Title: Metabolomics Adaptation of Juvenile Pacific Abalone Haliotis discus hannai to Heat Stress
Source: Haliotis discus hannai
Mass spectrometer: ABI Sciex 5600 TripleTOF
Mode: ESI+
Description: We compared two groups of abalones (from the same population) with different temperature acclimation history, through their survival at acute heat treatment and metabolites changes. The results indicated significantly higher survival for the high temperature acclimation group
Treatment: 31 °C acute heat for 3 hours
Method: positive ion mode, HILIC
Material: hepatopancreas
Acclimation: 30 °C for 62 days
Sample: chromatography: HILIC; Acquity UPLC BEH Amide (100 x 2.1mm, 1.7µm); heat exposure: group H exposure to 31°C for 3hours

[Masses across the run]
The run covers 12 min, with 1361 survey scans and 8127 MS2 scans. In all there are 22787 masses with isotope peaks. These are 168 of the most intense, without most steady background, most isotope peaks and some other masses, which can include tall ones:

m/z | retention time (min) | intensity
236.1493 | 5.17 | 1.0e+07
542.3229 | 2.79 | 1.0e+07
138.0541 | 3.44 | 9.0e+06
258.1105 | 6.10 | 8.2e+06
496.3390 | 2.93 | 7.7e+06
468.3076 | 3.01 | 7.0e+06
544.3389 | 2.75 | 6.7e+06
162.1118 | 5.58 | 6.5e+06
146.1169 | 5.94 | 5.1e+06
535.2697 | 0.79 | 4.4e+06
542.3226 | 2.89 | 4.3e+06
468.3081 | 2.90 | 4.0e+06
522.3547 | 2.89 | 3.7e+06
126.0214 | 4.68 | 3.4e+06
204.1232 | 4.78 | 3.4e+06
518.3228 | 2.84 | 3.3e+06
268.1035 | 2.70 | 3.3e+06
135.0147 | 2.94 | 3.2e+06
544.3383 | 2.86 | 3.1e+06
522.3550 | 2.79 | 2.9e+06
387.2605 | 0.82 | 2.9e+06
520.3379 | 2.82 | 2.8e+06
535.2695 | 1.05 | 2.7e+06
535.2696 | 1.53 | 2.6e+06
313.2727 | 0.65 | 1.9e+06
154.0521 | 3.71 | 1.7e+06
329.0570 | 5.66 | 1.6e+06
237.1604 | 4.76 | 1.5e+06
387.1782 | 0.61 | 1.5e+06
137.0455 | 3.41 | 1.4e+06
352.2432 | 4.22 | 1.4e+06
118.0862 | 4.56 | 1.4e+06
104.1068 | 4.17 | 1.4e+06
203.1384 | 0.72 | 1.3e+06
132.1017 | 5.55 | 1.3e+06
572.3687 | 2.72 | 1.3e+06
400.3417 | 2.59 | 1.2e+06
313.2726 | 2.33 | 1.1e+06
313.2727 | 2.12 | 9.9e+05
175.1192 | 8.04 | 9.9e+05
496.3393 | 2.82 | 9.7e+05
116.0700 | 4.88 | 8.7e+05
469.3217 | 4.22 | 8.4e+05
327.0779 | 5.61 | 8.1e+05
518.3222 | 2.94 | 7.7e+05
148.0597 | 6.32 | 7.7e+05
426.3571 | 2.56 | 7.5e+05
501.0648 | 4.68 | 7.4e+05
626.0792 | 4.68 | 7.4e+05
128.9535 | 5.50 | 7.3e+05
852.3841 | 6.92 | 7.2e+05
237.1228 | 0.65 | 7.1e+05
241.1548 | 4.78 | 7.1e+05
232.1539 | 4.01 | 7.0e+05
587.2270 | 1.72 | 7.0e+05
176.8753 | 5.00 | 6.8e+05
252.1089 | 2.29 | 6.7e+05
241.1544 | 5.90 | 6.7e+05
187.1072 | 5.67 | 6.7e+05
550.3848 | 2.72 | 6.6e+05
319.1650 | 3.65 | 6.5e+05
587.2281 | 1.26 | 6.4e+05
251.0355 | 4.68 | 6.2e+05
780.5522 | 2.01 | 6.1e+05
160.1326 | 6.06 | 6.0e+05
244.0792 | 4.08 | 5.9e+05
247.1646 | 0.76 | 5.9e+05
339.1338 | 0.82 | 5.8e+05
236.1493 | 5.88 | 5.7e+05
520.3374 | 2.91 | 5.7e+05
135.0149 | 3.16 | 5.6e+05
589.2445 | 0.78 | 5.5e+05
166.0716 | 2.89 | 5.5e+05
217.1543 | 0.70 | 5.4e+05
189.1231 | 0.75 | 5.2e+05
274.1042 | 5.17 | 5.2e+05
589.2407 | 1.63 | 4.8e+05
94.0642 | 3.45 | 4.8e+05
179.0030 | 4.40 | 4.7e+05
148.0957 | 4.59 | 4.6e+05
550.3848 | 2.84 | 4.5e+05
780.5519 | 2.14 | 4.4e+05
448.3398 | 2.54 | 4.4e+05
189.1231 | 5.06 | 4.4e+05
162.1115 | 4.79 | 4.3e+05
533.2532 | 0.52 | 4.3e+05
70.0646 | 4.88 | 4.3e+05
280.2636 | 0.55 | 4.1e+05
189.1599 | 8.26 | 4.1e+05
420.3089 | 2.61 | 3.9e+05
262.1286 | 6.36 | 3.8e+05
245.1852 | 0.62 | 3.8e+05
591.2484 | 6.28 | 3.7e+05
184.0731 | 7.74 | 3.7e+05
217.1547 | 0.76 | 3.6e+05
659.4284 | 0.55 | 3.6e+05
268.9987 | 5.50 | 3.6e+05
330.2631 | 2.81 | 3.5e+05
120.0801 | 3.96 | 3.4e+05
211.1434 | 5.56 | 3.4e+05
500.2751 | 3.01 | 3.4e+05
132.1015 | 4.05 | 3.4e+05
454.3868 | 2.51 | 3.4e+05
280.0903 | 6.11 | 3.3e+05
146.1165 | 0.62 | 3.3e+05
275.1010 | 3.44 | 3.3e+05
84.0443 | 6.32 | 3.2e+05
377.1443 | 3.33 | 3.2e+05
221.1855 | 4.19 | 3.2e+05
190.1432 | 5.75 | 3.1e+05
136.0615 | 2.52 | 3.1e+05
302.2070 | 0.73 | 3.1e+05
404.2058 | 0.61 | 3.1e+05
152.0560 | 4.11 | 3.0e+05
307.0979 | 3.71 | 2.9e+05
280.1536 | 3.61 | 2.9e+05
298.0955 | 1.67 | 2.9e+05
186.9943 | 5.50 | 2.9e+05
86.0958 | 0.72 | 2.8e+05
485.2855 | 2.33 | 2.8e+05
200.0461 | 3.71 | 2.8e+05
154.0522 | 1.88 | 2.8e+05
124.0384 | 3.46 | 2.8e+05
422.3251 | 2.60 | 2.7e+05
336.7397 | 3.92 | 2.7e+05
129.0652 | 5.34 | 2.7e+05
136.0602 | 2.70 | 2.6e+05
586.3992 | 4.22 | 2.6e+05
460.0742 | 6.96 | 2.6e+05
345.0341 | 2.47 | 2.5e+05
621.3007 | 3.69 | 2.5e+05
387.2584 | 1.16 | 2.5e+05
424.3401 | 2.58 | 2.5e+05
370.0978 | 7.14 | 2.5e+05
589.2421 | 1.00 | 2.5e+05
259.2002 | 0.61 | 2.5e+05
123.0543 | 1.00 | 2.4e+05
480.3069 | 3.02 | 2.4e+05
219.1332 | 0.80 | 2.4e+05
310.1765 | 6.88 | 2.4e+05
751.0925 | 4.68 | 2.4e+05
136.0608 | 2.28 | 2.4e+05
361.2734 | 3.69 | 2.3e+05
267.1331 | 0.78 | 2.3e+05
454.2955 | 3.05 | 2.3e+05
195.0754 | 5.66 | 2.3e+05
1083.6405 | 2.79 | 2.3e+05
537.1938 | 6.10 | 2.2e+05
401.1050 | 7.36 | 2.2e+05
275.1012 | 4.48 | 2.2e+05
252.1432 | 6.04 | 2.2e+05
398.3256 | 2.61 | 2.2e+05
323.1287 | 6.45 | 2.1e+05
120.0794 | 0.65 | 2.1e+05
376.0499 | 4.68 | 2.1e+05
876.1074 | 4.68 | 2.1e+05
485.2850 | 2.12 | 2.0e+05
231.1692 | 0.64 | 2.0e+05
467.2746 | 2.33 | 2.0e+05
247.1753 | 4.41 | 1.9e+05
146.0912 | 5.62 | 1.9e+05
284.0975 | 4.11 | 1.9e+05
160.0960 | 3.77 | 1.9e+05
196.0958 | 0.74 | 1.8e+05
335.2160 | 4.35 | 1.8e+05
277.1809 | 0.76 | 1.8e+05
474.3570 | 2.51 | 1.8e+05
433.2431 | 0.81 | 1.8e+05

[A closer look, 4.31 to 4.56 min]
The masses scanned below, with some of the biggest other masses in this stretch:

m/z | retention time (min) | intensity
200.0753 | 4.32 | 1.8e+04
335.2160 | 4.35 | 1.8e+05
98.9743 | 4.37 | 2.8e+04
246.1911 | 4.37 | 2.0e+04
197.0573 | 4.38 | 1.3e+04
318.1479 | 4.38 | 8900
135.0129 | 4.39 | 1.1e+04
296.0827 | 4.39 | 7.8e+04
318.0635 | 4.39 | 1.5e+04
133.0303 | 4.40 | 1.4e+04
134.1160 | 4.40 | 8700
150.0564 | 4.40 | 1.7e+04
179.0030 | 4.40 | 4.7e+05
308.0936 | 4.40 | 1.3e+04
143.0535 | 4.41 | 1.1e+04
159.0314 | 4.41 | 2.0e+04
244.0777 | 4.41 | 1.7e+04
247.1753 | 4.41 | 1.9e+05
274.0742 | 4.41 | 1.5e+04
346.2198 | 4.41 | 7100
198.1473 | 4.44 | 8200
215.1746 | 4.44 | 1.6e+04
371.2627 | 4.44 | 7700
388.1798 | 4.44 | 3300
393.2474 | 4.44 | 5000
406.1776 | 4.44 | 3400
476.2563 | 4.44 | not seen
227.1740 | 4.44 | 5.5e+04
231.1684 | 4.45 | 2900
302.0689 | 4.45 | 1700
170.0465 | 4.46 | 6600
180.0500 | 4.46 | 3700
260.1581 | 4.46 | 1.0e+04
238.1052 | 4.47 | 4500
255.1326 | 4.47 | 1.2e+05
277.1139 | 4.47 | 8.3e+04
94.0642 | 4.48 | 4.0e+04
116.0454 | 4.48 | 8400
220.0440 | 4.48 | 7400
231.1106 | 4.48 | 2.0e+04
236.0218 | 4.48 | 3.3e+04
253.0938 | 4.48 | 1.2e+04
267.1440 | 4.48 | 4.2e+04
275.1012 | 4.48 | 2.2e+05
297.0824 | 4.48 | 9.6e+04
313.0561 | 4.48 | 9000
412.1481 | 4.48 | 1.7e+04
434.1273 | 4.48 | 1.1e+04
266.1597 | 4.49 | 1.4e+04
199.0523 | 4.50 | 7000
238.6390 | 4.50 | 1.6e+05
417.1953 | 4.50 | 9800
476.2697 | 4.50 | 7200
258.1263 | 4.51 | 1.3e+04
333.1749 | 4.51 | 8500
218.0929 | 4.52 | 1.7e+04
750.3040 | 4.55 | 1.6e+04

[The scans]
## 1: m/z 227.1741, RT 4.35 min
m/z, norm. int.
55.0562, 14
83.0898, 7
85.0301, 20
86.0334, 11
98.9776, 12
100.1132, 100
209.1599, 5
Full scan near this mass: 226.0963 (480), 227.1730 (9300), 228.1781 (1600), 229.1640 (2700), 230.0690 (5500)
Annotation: Best ion formula, uncertain: C12H23N2O2+. The call may need more than this one scan.
Fragment ions:
- 55.0562 C4H7+ (C8H16N2O2 lost)
- 85.0301 C4H5O2+ (C8H18N2 lost)
- 100.1132 C6H14N+ (C6H9NO2 lost)

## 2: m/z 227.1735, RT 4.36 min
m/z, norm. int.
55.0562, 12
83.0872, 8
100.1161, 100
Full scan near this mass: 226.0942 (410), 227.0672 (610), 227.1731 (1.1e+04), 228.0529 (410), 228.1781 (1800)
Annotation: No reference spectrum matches. Formula: undetermined.

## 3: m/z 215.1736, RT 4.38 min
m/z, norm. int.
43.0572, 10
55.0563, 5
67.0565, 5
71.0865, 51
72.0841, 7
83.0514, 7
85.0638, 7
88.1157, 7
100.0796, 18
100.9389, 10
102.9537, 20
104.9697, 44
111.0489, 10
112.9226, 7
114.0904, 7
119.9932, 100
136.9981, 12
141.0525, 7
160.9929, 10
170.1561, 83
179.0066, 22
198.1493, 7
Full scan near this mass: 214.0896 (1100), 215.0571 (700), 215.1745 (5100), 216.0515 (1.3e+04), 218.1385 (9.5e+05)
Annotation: The ion is C11H23N2O2+. A better scan would help confirm this. Much of the strong signal is not assigned to this ion.

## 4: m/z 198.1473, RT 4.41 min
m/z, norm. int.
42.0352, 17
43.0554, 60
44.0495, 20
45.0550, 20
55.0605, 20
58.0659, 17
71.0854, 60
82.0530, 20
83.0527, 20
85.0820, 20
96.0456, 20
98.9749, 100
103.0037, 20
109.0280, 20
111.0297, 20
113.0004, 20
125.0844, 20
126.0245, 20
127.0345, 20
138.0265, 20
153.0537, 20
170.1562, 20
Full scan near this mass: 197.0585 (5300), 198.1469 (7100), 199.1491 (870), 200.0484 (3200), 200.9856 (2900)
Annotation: Best ion formula, uncertain: C11H20NO2+. The call may need more than this one scan. Much of the strong signal is not assigned to this ion.

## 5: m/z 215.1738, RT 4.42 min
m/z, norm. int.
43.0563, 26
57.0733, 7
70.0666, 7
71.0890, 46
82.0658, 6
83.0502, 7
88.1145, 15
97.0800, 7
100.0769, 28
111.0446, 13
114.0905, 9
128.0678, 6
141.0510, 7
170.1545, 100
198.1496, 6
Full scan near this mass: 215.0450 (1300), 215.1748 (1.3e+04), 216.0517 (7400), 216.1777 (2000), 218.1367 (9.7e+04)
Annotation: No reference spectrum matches. Formula: undetermined. Neutral losses: CH3NO to 170.1545.

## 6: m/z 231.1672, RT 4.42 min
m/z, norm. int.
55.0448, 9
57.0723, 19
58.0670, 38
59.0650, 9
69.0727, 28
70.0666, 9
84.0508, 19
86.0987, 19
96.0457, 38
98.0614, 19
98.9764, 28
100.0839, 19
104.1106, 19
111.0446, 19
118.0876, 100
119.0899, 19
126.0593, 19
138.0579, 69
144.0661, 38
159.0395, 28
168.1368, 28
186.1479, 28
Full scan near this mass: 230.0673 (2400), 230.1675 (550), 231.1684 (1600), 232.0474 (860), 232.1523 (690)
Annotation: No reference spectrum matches. Formula: undetermined. Neutral losses: CH3NO to 186.1479. By mass alone: 70.0666 C4H8N+, 58.0670 C3H8N+.

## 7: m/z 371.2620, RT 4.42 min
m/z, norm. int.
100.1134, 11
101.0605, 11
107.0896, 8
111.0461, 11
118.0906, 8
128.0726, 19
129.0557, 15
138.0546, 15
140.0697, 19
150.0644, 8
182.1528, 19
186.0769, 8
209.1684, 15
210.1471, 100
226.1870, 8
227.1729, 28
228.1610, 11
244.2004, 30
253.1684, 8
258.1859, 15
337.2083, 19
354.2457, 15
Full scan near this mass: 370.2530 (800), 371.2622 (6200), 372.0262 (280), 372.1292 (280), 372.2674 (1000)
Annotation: Tentatively N'-[6-[(6-amino-6-oxohexanoyl)amino]hexyl]hexanediamide, NC(=O)CCCCC(=O)NCCCCCCNC(=O)CCCCC(N)=O or a related isomer (C18H34N4O4, [M+H]+).
Fragment ions:
- 100.1134 C6H14N+
- 101.0605 C5H9O2+
- 111.0461 C6H7O2+
- 128.0726 C6H10NO2+
- 129.0557 C6H9O3+
- 186.0769 C8H12NO4+ (C10H23N3 lost)
- 209.1684 C12H21N2O+ (C6H14N2O3 lost)
- 210.1471 C7H20N3O4+ (C11H15N lost)
- 228.1610 C12H22NO3+ (C6H13N3O lost)
- 253.1684 C12H21N4O2+ (C6H14O2 lost)
Chance of each structure for C18H34N4O4 [M+H]+:
- N'-[6-[(6-amino-6-oxohexanoyl)amino]hexyl]hexanediamide, NC(=O)CCCCC(=O)NCCCCCCNC(=O)CCCCC(N)=O, p=0.41
- something else, p=0.59

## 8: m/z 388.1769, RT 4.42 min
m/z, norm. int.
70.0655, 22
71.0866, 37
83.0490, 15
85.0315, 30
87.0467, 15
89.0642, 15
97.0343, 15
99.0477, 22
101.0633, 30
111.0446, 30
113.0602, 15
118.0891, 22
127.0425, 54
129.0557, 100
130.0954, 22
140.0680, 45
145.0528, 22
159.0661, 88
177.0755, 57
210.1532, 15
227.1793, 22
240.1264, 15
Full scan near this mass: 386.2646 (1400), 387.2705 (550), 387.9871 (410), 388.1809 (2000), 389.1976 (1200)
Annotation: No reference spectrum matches. Formula: undetermined. By mass alone: 71.0866 C5H11+, 70.0655 C4H8N+.

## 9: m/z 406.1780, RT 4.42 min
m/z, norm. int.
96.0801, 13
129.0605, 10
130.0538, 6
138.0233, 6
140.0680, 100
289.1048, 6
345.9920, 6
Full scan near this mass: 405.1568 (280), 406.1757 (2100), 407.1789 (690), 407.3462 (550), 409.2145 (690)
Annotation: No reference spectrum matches. Candidate ion formulas, none certain: C20H28N3O4S+ 0.13.

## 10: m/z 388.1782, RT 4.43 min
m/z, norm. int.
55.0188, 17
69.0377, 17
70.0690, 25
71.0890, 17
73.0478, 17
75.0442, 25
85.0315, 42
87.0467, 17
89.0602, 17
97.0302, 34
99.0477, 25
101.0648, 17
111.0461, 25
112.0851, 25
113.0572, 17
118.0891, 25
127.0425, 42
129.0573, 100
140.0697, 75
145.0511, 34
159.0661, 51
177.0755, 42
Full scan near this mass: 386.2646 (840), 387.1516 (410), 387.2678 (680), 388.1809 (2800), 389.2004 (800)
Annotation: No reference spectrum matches. Formula: undetermined. By mass alone: 111.0461 C6H7O2+, 89.0602 C4H9O2+, 75.0442 C3H7O2+, 55.0188 C3H3O+.

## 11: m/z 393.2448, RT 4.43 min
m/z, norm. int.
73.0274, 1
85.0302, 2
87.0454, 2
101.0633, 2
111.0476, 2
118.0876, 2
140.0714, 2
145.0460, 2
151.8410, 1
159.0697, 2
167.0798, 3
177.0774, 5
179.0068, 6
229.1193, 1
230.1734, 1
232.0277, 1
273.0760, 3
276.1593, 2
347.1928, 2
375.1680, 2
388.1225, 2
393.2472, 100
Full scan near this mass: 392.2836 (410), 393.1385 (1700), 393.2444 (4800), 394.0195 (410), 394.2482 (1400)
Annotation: Likely N'-[6-[(6-amino-6-oxohexanoyl)amino]hexyl]hexanediamide, NC(=O)CCCCC(=O)NCCCCCCNC(=O)CCCCC(N)=O (C18H34N4O4, [M+Na]+). This ion alone may not settle the call.
Fragment ions:
- 85.0302 C4H5O2+
- 87.0454 C4H7O2+
- 118.0876 C5H12NO2+
- 140.0714 C7H10NO2+
- 179.0068 C5H4N2NaO4+
- 393.2472 C18H34N4NaO4+ precursor

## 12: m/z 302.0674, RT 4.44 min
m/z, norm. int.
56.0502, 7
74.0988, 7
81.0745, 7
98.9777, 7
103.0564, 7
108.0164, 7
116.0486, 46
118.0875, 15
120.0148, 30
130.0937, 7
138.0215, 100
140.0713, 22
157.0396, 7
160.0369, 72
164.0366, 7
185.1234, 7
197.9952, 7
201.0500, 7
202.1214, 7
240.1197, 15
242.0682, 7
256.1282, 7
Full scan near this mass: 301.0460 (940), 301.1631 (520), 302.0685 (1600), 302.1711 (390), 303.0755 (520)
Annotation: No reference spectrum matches. Formula: undetermined. By mass alone: 118.0875 C5H12NO2+, 56.0502 C3H6N+.

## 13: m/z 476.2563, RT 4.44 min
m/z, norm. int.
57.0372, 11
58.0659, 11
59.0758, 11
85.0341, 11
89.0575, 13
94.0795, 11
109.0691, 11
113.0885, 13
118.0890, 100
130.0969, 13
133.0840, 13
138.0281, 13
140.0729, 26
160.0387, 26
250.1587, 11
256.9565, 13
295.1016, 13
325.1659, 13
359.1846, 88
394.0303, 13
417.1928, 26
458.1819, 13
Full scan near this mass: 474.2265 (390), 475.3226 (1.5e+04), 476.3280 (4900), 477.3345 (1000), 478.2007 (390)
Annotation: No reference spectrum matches. Formula: undetermined. By mass alone: 140.0729 C7H10NO2+, 58.0659 C3H8N+.

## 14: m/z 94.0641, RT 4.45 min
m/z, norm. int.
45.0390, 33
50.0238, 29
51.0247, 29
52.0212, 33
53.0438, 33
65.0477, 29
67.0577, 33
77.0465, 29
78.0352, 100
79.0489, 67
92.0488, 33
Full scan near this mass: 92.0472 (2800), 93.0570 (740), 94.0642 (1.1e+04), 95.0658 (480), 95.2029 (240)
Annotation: The ion is C6H8N+. A better scan would help confirm this. Much of the strong signal is not assigned to this ion.

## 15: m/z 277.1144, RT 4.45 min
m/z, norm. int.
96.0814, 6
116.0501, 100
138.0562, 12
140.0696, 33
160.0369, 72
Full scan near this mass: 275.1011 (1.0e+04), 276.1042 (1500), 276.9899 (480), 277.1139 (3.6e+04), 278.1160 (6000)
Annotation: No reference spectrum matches. Candidate ion formulas, none certain: C12H18N2NaO4+ 0.11.

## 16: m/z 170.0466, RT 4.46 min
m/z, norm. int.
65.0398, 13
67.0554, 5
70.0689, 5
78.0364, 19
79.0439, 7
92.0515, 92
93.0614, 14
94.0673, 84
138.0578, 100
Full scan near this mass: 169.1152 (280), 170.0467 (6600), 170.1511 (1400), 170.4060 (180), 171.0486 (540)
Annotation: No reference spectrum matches. Formula: undetermined. By mass alone: 94.0673 C6H8N+, 65.0398 C5H5+.

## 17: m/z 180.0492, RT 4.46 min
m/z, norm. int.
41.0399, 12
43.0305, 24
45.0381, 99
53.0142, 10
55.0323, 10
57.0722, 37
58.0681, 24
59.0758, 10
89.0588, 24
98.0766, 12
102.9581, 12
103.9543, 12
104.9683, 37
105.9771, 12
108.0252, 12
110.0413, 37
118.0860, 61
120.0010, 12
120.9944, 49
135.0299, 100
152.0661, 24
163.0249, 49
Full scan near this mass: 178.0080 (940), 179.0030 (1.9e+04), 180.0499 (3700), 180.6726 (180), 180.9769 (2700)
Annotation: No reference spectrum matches. Formula: undetermined. Neutral losses: NH3 to 163.0249, CH3NO to 135.0299. By mass alone: 53.0142 C2HN2+, 41.0399 C3H5+.

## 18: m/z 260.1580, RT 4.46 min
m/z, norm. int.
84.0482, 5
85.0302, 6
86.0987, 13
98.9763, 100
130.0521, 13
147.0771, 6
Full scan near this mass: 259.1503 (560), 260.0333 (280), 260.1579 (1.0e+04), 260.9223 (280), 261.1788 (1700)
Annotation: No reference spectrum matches. Formula: undetermined. By mass alone: 86.0987 C5H12N+.

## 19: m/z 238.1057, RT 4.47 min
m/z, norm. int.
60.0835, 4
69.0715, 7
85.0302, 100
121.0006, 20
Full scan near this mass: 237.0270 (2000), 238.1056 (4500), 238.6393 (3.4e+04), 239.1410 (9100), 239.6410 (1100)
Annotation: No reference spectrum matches. Candidate ion formulas, none certain: C12H16NO4+ 0.38. By mass alone: 85.0302 C4H5O2+, 69.0715 C5H9+.

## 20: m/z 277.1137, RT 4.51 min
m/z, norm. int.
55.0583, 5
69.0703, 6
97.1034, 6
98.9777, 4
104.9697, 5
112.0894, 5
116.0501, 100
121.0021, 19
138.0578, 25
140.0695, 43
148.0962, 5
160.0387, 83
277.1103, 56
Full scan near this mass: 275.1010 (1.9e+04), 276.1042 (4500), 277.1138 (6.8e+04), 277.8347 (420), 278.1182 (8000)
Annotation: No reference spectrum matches. Formula: undetermined. By mass alone: 97.1034 C7H13+, 69.0703 C5H9+.

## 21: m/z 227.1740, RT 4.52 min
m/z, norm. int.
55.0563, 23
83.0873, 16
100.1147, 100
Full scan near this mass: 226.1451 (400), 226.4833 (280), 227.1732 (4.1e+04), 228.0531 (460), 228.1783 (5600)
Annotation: Best ion formula, uncertain: C12H23N2O2+. The call may need more than this one scan. Much of the strong signal is not assigned to this ion.

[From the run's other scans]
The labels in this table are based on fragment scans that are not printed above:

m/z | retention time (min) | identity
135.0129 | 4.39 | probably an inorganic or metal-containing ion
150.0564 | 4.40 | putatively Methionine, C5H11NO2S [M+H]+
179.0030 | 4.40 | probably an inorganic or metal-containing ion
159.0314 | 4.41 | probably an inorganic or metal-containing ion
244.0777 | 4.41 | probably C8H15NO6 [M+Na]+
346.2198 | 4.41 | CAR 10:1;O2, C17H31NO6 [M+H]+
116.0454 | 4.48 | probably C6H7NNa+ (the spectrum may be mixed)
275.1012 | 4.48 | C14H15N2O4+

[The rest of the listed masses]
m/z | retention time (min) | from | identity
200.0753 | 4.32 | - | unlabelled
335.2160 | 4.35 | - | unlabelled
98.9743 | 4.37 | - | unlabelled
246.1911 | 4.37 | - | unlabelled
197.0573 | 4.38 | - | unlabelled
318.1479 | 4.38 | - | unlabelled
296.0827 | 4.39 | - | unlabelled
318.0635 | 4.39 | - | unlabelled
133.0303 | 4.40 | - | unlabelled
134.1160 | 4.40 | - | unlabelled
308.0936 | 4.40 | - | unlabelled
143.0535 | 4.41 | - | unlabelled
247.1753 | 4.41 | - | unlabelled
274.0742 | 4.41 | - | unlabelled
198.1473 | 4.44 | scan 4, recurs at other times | tentatively C11H20NO2+ (the spectrum may be mixed) (perhaps background, or a peak's tail)
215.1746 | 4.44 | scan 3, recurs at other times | probably C11H23N2O2+ (the spectrum may be mixed) (perhaps background, or a peak's tail)
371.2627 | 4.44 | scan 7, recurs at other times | tentatively N'-[6-[(6-amino-6-oxohexanoyl)amino]hexyl]hexanediamide or an isomer, C18H34N4O4 [M+H]+, usually a lab contaminant (perhaps background, or a peak's tail)
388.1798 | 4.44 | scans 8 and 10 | unlabelled
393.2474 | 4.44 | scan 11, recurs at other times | likely N'-[6-[(6-amino-6-oxohexanoyl)amino]hexyl]hexanediamide, C18H34N4O4 [M+Na]+, usually a lab contaminant (perhaps background, or a peak's tail)
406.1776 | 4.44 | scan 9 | unlabelled
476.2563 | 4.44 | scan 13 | unlabelled
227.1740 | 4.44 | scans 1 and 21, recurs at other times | tentatively C12H23N2O2+ (perhaps background, or a peak's tail)
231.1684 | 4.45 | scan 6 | unlabelled
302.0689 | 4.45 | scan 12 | unlabelled
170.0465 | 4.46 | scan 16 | unlabelled
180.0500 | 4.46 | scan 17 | unlabelled
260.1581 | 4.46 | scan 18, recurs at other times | unlabelled (perhaps background, or a peak's tail)
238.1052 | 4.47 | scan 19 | unlabelled
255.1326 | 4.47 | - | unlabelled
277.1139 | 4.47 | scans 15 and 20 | unlabelled
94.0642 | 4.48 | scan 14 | probably C6H8N+ (the spectrum may be mixed)
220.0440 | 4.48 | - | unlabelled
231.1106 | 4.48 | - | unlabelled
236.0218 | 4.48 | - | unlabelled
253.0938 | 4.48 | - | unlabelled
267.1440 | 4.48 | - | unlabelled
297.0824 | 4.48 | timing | probably [M+Na]+ of the molecule that gives 275.1012 (C14H14N2O4)
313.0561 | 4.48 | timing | probably [M+K]+ of the molecule that gives 275.1012 (C14H14N2O4)
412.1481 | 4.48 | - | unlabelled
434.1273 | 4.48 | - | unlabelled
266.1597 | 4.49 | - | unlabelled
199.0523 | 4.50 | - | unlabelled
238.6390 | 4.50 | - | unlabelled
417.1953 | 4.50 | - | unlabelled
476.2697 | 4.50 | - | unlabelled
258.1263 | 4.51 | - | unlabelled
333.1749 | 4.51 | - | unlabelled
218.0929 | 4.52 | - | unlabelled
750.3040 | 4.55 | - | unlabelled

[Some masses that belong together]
- At 4.48 min, 3 masses probably come from one molecule, C14H14N2O4: 275.1012 [M+H]+, 297.0824 [M+Na]+ and 313.0561 [M+K]+.